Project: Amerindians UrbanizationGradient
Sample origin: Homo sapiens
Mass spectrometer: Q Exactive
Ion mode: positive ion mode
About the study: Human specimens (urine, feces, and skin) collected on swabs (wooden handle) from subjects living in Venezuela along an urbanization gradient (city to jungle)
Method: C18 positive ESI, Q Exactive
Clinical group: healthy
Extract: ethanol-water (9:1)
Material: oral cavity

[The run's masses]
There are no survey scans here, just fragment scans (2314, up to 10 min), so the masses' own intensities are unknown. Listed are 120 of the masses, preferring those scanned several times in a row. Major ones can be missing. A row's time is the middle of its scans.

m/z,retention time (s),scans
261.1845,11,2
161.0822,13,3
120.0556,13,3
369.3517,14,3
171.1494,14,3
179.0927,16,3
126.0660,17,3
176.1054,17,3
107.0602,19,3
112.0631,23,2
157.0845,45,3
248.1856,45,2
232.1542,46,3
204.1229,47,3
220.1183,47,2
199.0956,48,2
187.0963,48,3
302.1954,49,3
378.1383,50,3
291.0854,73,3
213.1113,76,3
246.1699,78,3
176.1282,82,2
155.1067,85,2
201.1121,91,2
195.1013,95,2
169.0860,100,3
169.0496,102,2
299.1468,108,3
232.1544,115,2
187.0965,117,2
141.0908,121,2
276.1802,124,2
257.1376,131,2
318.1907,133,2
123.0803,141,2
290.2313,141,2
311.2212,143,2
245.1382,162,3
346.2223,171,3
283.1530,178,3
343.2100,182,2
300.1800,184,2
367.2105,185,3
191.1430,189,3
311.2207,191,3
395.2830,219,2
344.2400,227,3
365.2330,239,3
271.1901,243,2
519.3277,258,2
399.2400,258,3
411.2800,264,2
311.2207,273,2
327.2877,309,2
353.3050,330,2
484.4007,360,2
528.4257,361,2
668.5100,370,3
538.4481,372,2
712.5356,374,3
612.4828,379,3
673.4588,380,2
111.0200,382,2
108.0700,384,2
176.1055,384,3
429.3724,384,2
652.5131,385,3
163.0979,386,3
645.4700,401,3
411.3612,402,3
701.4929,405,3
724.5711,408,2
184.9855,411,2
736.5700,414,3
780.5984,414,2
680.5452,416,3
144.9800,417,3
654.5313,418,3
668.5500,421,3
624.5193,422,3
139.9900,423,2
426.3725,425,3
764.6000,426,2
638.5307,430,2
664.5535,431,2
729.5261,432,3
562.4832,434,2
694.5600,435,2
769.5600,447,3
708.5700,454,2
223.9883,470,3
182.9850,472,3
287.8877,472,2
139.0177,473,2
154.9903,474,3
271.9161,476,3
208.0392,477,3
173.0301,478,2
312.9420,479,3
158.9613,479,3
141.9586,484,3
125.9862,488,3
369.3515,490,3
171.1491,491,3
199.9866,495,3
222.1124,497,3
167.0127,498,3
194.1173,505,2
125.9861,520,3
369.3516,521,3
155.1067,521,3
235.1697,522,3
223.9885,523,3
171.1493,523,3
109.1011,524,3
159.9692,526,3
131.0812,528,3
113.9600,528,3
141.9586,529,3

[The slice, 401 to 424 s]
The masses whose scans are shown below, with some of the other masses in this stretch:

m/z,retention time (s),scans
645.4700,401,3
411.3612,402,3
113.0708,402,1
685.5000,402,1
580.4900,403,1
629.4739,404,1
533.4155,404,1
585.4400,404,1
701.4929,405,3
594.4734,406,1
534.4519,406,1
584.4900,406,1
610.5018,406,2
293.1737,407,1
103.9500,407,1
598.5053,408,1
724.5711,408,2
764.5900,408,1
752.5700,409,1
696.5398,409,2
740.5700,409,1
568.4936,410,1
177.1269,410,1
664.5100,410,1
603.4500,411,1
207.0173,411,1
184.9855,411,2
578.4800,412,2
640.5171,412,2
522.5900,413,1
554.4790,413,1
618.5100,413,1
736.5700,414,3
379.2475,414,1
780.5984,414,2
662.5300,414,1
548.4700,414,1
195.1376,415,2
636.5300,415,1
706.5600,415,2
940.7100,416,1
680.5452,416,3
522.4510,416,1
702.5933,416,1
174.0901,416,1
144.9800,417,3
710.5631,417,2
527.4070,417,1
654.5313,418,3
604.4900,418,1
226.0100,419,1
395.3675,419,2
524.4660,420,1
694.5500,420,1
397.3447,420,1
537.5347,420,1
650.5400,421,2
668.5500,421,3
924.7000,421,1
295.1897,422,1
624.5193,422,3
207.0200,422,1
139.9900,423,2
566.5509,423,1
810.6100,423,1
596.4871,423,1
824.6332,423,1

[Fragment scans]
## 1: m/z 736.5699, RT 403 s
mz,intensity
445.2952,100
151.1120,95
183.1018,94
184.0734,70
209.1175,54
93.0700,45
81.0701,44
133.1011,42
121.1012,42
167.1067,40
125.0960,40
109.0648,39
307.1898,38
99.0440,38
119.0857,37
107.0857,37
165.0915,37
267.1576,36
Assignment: Small ions: 119.0857 C9H11+, 107.0857 C8H11+, 93.0700 C7H9+, 81.0701 C6H9+. Candidate ion formulas, none certain: C41H79NNaO8+ 0.14. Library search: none.

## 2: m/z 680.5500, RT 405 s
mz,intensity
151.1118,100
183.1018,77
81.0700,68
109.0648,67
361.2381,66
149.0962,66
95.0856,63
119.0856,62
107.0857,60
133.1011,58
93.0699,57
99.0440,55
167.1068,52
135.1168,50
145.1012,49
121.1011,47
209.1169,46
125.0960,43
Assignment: Small ions: 145.1012 C11H13+, 135.1168 C10H15+, 119.0856 C9H11+, 107.0857 C8H11+, 95.0856 C7H11+, 93.0699 C7H9+, 81.0700 C6H9+. Formula: undetermined. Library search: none.

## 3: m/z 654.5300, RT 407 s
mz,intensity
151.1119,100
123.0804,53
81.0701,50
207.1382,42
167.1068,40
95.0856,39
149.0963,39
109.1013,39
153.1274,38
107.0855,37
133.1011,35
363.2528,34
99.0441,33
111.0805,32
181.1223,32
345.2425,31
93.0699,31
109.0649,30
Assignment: Likely formula C38H68O7 ([M+NH4]+, ion C38H72NO7+).
Peak formulas, by exact mass: 81.0701 C6H9+; 93.0699 C7H9+; 95.0856 C7H11+; 99.0441 C5H7O2+; 107.0855 C8H11+; 109.0649 C7H9O+; 109.1013 C8H13+; 111.0805 C7H11O+; 153.1274 C10H17O+; 167.1068 C10H15O2+; 181.1223 C11H17O2+; 207.1382 C13H19O2+; 345.2425 C22H33O3+

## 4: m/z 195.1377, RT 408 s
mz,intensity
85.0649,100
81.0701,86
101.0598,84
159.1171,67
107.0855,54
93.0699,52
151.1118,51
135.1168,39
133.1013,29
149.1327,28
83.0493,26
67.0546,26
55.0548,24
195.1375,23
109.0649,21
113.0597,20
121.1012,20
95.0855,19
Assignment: Ion formula C12H19O2+; adduct and structure open.
Peak formulas, by exact mass: 55.0548 C4H7+ (loss of C8H12O2); 67.0546 C5H7+ (loss of C7H12O2); 81.0701 C6H9+ (loss of C6H10O2); 83.0493 C5H7O+ (loss of C7H12O); 85.0649 C5H9O+ (loss of C7H10O); 93.0699 C7H9+ (loss of C5H10O2); 95.0855 C7H11+ (loss of C5H8O2); 101.0598 C5H9O2+ (loss of C7H10); 107.0855 C8H11+ (loss of C4H8O2); 109.0649 C7H9O+ (loss of C5H10O); 113.0597 C6H9O2+ (loss of C6H10); 135.1168 C10H15+ (loss of C2H4O2); 149.1327 C11H17+ (loss of CH2O2); 159.1171 C12H15+ (loss of 2 H2O); 195.1375 C12H19O2+ precursor

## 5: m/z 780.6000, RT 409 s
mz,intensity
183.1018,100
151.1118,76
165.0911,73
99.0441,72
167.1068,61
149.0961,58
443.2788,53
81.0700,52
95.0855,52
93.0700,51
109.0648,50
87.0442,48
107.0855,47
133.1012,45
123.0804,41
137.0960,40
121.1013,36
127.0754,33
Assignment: Small ions: 107.0855 C8H11+, 99.0441 C5H7O2+, 95.0855 C7H11+, 93.0700 C7H9+, 87.0442 C4H7O2+, 81.0700 C6H9+. Formula: undetermined. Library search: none.

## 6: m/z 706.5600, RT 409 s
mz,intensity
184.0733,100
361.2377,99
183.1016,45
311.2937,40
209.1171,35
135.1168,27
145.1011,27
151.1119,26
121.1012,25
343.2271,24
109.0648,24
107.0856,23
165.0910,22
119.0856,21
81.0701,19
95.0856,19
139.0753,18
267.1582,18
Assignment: Small ions: 145.1011 C11H13+, 135.1168 C10H15+, 119.0856 C9H11+, 107.0856 C8H11+, 95.0856 C7H11+, 81.0701 C6H9+. Formula: undetermined. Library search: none.

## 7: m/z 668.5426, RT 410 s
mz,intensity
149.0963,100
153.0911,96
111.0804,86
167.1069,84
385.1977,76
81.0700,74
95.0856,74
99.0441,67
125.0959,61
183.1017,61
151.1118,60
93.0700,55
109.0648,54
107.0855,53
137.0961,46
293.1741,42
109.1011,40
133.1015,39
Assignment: Small ions: 109.1011 C8H13+, 107.0855 C8H11+, 95.0856 C7H11+, 93.0700 C7H9+, 81.0700 C6H9+. Candidate ion formulas, none certain: C39H74NO7+ 0.26. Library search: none.

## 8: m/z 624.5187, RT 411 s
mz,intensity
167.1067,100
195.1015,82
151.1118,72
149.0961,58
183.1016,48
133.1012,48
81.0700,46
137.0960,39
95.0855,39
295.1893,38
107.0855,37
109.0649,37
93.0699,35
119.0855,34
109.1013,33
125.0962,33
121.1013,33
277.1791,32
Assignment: Ion formula probably C37H70NO6+.
Peak formulas, by exact mass: 81.0700 C6H9+; 93.0699 C7H9+; 95.0855 C7H11+; 107.0855 C8H11+; 109.0649 C7H9O+; 109.1013 C8H13+; 119.0855 C9H11+; 137.0960 C9H13O+; 167.1067 C10H15O2+; 183.1016 C10H15O3+; 195.1015 C11H15O3+; 277.1791 C17H25O3+; 295.1893 C17H27O4+

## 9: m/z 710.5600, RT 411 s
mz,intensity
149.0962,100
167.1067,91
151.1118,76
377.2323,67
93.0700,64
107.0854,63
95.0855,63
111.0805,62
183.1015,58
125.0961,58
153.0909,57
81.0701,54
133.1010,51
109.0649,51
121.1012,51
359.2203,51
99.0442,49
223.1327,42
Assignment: Small ions: 109.0649 C7H9O+, 107.0854 C8H11+, 99.0442 C5H7O2+, 95.0855 C7H11+, 93.0700 C7H9+, 81.0701 C6H9+. Candidate ion formulas, none certain: C41H76NO8+ 0.21. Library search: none.

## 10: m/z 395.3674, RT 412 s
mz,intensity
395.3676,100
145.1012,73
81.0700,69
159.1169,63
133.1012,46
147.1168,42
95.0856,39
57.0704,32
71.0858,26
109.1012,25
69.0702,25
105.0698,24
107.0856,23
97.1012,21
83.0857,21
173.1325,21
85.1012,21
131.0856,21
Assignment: Likely formula C29H50O2 ([M+H-2H2O]+, ion C29H47+). Class: Steroids and steroid derivatives.
Peak formulas, by exact mass: 57.0704 C4H9+; 69.0702 C5H9+; 71.0858 C5H11+; 81.0700 C6H9+; 83.0857 C6H11+; 85.1012 C6H13+; 95.0856 C7H11+; 97.1012 C7H13+; 105.0698 C8H9+; 107.0856 C8H11+; 109.1012 C8H13+; 131.0856 C10H11+; 145.1012 C11H13+; 147.1168 C11H15+; 159.1169 C12H15+; 173.1325 C13H17+; 395.3676 C29H47+ precursor

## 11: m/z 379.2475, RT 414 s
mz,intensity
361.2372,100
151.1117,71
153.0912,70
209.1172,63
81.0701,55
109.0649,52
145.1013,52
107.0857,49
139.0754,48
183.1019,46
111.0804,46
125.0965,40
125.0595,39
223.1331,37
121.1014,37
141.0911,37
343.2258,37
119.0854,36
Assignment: Ion formula probably C22H35O5+.
Peak formulas, by exact mass: 81.0701 C6H9+; 107.0857 C8H11+; 109.0649 C7H9O+; 111.0804 C7H11O+; 119.0854 C9H11+; 125.0595 C7H9O2+; 139.0754 C8H11O2+; 141.0911 C8H13O2+; 145.1013 C11H13+; 183.1019 C10H15O3+ (loss of C12H20O2); 209.1172 C12H17O3+ (loss of C10H18O2); 223.1331 C13H19O3+ (loss of C9H16O2); 343.2258 C22H31O3+ (loss of 2 H2O); 361.2372 C22H33O4+ (loss of H2O)

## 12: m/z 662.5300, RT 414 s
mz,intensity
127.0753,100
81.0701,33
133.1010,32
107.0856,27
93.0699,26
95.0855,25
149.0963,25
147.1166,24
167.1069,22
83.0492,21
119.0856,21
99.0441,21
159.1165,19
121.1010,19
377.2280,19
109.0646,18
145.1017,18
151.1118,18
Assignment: Small ions: 159.1165 C12H15+, 147.1166 C11H15+, 145.1017 C11H13+, 119.0856 C9H11+, 107.0856 C8H11+, 95.0855 C7H11+, 93.0699 C7H9+, 83.0492 C5H7O+, 81.0701 C6H9+. Formula: undetermined. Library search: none.

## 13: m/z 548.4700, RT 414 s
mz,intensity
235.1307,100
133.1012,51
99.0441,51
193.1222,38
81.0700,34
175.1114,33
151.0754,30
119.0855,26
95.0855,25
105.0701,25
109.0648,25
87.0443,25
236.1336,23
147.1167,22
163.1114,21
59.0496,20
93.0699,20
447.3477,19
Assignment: Small ions: 147.1167 C11H15+, 119.0855 C9H11+, 105.0701 C8H9+, 95.0855 C7H11+, 93.0699 C7H9+, 87.0443 C4H7O2+, 81.0700 C6H9+, 59.0496 C3H7O+. Formula: undetermined. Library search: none.

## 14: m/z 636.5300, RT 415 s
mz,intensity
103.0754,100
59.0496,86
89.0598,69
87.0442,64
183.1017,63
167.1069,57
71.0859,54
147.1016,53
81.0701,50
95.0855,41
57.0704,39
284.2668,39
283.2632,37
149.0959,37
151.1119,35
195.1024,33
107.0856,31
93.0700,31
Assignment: Small ions: 107.0856 C8H11+, 95.0855 C7H11+, 93.0700 C7H9+, 89.0598 C4H9O2+, 87.0442 C4H7O2+, 81.0701 C6H9+, 71.0859 C5H11+, 59.0496 C3H7O+, 57.0704 C4H9+. Commonly read as 89.0598 (polyethylene glycol unit), though other structures fit. Candidate ion formulas, none certain: C37H70N3O5+ 0.21. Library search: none.

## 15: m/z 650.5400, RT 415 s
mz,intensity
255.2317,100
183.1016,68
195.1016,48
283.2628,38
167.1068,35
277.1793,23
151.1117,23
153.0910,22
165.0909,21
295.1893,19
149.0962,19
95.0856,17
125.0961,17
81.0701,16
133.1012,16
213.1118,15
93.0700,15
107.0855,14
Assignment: Small ions: 107.0855 C8H11+, 95.0856 C7H11+, 93.0700 C7H9+, 81.0701 C6H9+. Formula: undetermined. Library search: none.

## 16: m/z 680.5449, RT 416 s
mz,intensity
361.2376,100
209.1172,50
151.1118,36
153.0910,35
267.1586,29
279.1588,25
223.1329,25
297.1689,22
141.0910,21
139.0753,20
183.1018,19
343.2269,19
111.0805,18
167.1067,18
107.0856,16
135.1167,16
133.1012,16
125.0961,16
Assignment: Candidate ion formulas, none certain: C40H74NO7+ 0.86. The first would be C40H73NO7 as [M+H]+. If C40H74NO7+: fragment formulas: 361.2376 C22H33O4+, 343.2269 C22H31O3+, 297.1689 C16H25O5+, 279.1588 C16H23O4+, 267.1586 C15H23O4+, 223.1329 C13H19O3+, 209.1172 C12H17O3+, 183.1018 C10H15O3+, 167.1067 C10H15O2+, 141.0910 C8H13O2+, 139.0753 C8H11O2+, 135.1167 C10H15+, 111.0805 C7H11O+, 107.0856 C8H11+. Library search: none.

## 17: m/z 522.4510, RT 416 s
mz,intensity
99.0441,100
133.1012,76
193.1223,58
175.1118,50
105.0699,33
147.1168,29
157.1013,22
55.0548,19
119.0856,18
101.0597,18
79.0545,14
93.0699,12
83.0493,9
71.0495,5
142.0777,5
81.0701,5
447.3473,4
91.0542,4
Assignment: Candidate ion formulas, none certain: C32H60NO4+ 0.88. If C32H60NO4+: fragment formulas: 193.1223 C12H17O2+, 175.1118 C12H15O+, 157.1013 C12H13+, 147.1168 C11H15+, 119.0856 C9H11+, 105.0699 C8H9+, 101.0597 C5H9O2+, 99.0441 C5H7O2+, 93.0699 C7H9+, 83.0493 C5H7O+, 81.0701 C6H9+, 79.0545 C6H7+, 71.0495 C4H7O+, 55.0548 C4H7+. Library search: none.

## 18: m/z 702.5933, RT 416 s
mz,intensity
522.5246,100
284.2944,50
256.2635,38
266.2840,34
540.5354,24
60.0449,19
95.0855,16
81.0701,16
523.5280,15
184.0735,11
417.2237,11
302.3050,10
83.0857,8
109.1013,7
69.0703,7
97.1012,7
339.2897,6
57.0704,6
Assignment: Small ions: 109.1013 C8H13+, 97.1012 C7H13+, 95.0855 C7H11+, 83.0857 C6H11+, 81.0701 C6H9+, 69.0703 C5H9+, 60.0449 C2H6NO+, 57.0704 C4H9+. Formula: undetermined. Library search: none.

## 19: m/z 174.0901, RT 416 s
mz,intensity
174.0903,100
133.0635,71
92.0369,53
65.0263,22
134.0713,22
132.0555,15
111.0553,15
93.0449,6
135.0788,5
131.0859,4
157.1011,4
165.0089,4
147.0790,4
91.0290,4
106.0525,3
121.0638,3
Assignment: Small ions: 134.0713 C7H8N3+, 132.0555 C7H6N3+, 131.0859 C10H11+. Formula: undetermined. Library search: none.

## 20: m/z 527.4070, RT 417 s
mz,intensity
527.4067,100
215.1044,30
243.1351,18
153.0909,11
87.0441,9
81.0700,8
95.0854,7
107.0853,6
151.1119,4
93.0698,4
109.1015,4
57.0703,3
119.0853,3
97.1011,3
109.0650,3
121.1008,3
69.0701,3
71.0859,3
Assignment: Small ions: 119.0853 C9H11+, 109.1015 C8H13+, 109.0650 C7H9O+, 107.0853 C8H11+, 97.1011 C7H13+, 95.0854 C7H11+, 93.0698 C7H9+, 87.0441 C4H7O2+, 81.0700 C6H9+, 71.0859 C5H11+, 69.0701 C5H9+, 57.0703 C4H9+. Candidate ion formulas, none certain: C32H56NaO4+ 0.09. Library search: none.

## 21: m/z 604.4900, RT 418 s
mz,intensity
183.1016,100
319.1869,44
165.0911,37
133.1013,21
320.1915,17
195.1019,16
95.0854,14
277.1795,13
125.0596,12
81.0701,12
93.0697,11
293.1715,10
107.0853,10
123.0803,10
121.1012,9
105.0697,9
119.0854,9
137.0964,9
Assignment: Small ions: 137.0964 C9H13O+, 119.0854 C9H11+, 107.0853 C8H11+, 105.0697 C8H9+, 95.0854 C7H11+, 93.0697 C7H9+, 81.0701 C6H9+. Candidate ion formulas, none certain: C32H66N3O7+ 0.22. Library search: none.

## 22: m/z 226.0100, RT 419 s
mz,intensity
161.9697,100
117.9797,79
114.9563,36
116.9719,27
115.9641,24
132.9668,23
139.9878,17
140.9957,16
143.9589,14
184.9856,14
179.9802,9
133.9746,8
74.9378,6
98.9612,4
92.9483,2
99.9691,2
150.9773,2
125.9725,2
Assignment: Reads as inorganic or metal-containing ion.

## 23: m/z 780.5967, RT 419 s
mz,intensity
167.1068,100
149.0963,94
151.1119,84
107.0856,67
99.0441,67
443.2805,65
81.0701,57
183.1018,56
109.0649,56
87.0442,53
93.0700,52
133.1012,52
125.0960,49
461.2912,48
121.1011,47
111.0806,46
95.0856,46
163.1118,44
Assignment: Small ions: 111.0806 C7H11O+, 109.0649 C7H9O+, 107.0856 C8H11+, 95.0856 C7H11+, 93.0700 C7H9+, 87.0442 C4H7O2+, 81.0701 C6H9+. Formula: undetermined. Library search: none.

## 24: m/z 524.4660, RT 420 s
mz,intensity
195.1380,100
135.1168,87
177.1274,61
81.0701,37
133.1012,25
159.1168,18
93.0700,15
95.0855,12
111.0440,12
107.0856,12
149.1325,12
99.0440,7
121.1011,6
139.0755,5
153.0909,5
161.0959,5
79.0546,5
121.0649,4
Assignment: Candidate ion formulas, none certain: C32H62NO4+ 0.88. If C32H62NO4+: assigned ions: 195.1380 C12H19O2+, 177.1274 C12H17O+, 161.0959 C11H13O+, 159.1168 C12H15+, 149.1325 C11H17+, 139.0755 C8H11O2+, 135.1168 C10H15+, 121.0649 C8H9O+, 111.0440 C6H7O2+, 107.0856 C8H11+, 99.0440 C5H7O2+, 95.0855 C7H11+, 93.0700 C7H9+, 81.0701 C6H9+, 79.0546 C6H7+. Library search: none.

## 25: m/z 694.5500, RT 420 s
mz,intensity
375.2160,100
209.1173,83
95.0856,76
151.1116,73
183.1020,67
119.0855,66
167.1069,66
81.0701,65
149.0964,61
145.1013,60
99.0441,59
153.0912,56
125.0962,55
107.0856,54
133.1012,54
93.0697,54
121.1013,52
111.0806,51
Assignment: Small ions: 145.1013 C11H13+, 119.0855 C9H11+, 111.0806 C7H11O+, 107.0856 C8H11+, 99.0441 C5H7O2+, 95.0856 C7H11+, 93.0697 C7H9+, 81.0701 C6H9+. Formula: undetermined. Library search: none.

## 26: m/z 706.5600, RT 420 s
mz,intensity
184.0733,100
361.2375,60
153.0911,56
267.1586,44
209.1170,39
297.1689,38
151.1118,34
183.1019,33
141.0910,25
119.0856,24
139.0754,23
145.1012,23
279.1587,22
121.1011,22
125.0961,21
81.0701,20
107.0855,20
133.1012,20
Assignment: Small ions: 145.1012 C11H13+, 119.0856 C9H11+, 107.0855 C8H11+, 81.0701 C6H9+. Formula: undetermined. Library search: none.

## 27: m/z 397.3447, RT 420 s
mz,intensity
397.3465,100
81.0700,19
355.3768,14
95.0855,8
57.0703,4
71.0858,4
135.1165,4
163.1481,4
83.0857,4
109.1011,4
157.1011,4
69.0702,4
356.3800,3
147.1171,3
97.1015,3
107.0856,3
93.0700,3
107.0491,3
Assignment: Likely formula C28H44O ([M+H]+, ion C28H45O+). Class: Steroids and steroid derivatives.
Peak formulas, by exact mass: 57.0703 C4H9+; 69.0702 C5H9+; 71.0858 C5H11+; 81.0700 C6H9+; 83.0857 C6H11+; 93.0700 C7H9+; 95.0855 C7H11+; 97.1015 C7H13+; 107.0491 C7H7O+; 107.0856 C8H11+; 109.1011 C8H13+; 135.1165 C10H15+; 147.1171 C11H15+; 157.1011 C12H13+; 163.1481 C12H19+; 397.3465 C28H45O+ precursor
Structure candidates for C28H44O [M+H]+, most likely first: campesta-3,5-dien-7-one, CC(C)C(C)CCC(C)C1CCC2C3C(=O)C=C4C=CCCC4(C)C3CCC12C (10%); not listed (90%)

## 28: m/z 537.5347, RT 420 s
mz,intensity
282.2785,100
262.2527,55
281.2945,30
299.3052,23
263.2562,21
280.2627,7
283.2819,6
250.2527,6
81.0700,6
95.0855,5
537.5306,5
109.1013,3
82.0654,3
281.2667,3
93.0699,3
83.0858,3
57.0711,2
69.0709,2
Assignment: Likely formula C34H68N2O2 ([M+H]+, ion C34H69N2O2+).
Peak formulas, by exact mass: 81.0700 C6H9+; 95.0855 C7H11+; 250.2527 C17H32N+; 262.2527 C18H32N+; 280.2627 C18H34NO+; 281.2945 C18H37N2+; 282.2785 C18H36NO+; 299.3052 C18H39N2O+; 537.5306 C34H69N2O2+ precursor
Structure candidates for C34H68N2O2 [M+H]+, most likely first: N-[2-(hexadecanoylamino)ethyl]hexadecanamide, CCCCCCCCCCCCCCCC(=O)NCCNC(=O)CCCCCCCCCCCCCCC (45%); 2-hexyl-N-[2-(2-hexyldecanoylamino)ethyl]decanamide, CCCCCCCCC(CCCCCC)C(=O)NCCNC(=O)C(CCCCCC)CCCCCCCC (4%); not listed (51%)

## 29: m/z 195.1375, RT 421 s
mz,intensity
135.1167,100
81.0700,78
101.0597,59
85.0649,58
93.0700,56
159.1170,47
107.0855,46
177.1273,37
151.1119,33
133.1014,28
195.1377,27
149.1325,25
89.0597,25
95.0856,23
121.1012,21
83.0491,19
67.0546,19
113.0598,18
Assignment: Ion formula C12H19O2+; adduct and structure open.
Peak formulas, by exact mass: 67.0546 C5H7+ (loss of C7H12O2); 81.0700 C6H9+ (loss of C6H10O2); 83.0491 C5H7O+ (loss of C7H12O); 85.0649 C5H9O+ (loss of C7H10O); 93.0700 C7H9+ (loss of C5H10O2); 95.0856 C7H11+ (loss of C5H8O2); 101.0597 C5H9O2+ (loss of C7H10); 107.0855 C8H11+ (loss of C4H8O2); 113.0598 C6H9O2+ (loss of C6H10); 135.1167 C10H15+ (loss of C2H4O2); 149.1325 C11H17+ (loss of CH2O2); 159.1170 C12H15+ (loss of 2 H2O); 177.1273 C12H17O+ (loss of H2O); 195.1377 C12H19O2+ precursor

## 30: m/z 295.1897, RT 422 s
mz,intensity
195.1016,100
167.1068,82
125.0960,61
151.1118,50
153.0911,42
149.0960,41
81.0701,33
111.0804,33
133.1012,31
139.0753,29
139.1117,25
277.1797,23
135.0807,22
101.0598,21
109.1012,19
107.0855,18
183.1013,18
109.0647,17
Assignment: Ion formula C17H27O4+; adduct and structure open.
Peak formulas, by exact mass: 81.0701 C6H9+; 101.0598 C5H9O2+ (loss of C12H18O2); 107.0855 C8H11+ (loss of C9H16O4); 109.0647 C7H9O+ (loss of C10H18O3); 109.1012 C8H13+ (loss of C9H14O4); 111.0804 C7H11O+ (loss of C10H16O3); 139.0753 C8H11O2+ (loss of C9H16O2); 139.1117 C9H15O+ (loss of C8H12O3); 167.1068 C10H15O2+ (loss of C7H12O2); 183.1013 C10H15O3+ (loss of C7H12O); 195.1016 C11H15O3+ (loss of C6H12O); 277.1797 C17H25O3+ (loss of H2O)

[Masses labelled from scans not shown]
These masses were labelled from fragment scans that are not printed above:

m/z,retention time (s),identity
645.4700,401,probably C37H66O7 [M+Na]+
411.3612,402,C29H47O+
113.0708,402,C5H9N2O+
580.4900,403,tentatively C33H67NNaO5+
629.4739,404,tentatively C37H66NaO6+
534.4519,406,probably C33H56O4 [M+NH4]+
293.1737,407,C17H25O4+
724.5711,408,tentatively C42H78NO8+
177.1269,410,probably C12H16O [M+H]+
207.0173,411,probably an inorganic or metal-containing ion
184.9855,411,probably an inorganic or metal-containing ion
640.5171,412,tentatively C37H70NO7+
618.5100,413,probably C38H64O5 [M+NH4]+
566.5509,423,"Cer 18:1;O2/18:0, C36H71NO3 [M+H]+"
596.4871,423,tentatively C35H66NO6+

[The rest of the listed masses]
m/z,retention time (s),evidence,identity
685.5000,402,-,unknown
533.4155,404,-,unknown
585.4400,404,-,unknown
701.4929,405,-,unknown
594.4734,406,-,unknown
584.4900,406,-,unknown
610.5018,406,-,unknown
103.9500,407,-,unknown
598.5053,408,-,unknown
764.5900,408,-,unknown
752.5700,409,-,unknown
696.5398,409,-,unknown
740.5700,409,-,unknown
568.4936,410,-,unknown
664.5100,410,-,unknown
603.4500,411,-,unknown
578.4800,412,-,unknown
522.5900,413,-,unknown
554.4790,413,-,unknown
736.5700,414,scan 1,unknown
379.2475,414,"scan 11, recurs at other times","tentatively C22H35O5+ (perhaps background, or a peak's tail)"
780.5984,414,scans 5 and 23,unknown
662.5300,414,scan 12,unknown
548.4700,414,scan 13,unknown
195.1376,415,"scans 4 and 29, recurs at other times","C12H19O2+ (perhaps background, or a peak's tail)"
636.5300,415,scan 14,unknown
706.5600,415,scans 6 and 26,unknown
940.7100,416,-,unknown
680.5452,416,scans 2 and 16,unknown
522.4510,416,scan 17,unknown
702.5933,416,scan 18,unknown
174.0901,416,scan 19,unknown
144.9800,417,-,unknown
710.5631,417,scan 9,unknown
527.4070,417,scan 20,unknown
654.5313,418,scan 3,probably C38H68O7 [M+NH4]+
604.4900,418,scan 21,unknown
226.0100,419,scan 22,probably an inorganic or metal-containing ion
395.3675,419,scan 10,probably C29H50O2 [M+H-2H2O]+
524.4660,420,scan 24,unknown
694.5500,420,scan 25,unknown
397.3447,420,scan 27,probably C28H44O [M+H]+
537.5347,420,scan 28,probably C34H68N2O2 [M+H]+
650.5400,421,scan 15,unknown
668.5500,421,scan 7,unknown
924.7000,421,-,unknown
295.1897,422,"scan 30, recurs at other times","C17H27O4+ (perhaps background, or a peak's tail)"
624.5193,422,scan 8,tentatively C37H70NO6+
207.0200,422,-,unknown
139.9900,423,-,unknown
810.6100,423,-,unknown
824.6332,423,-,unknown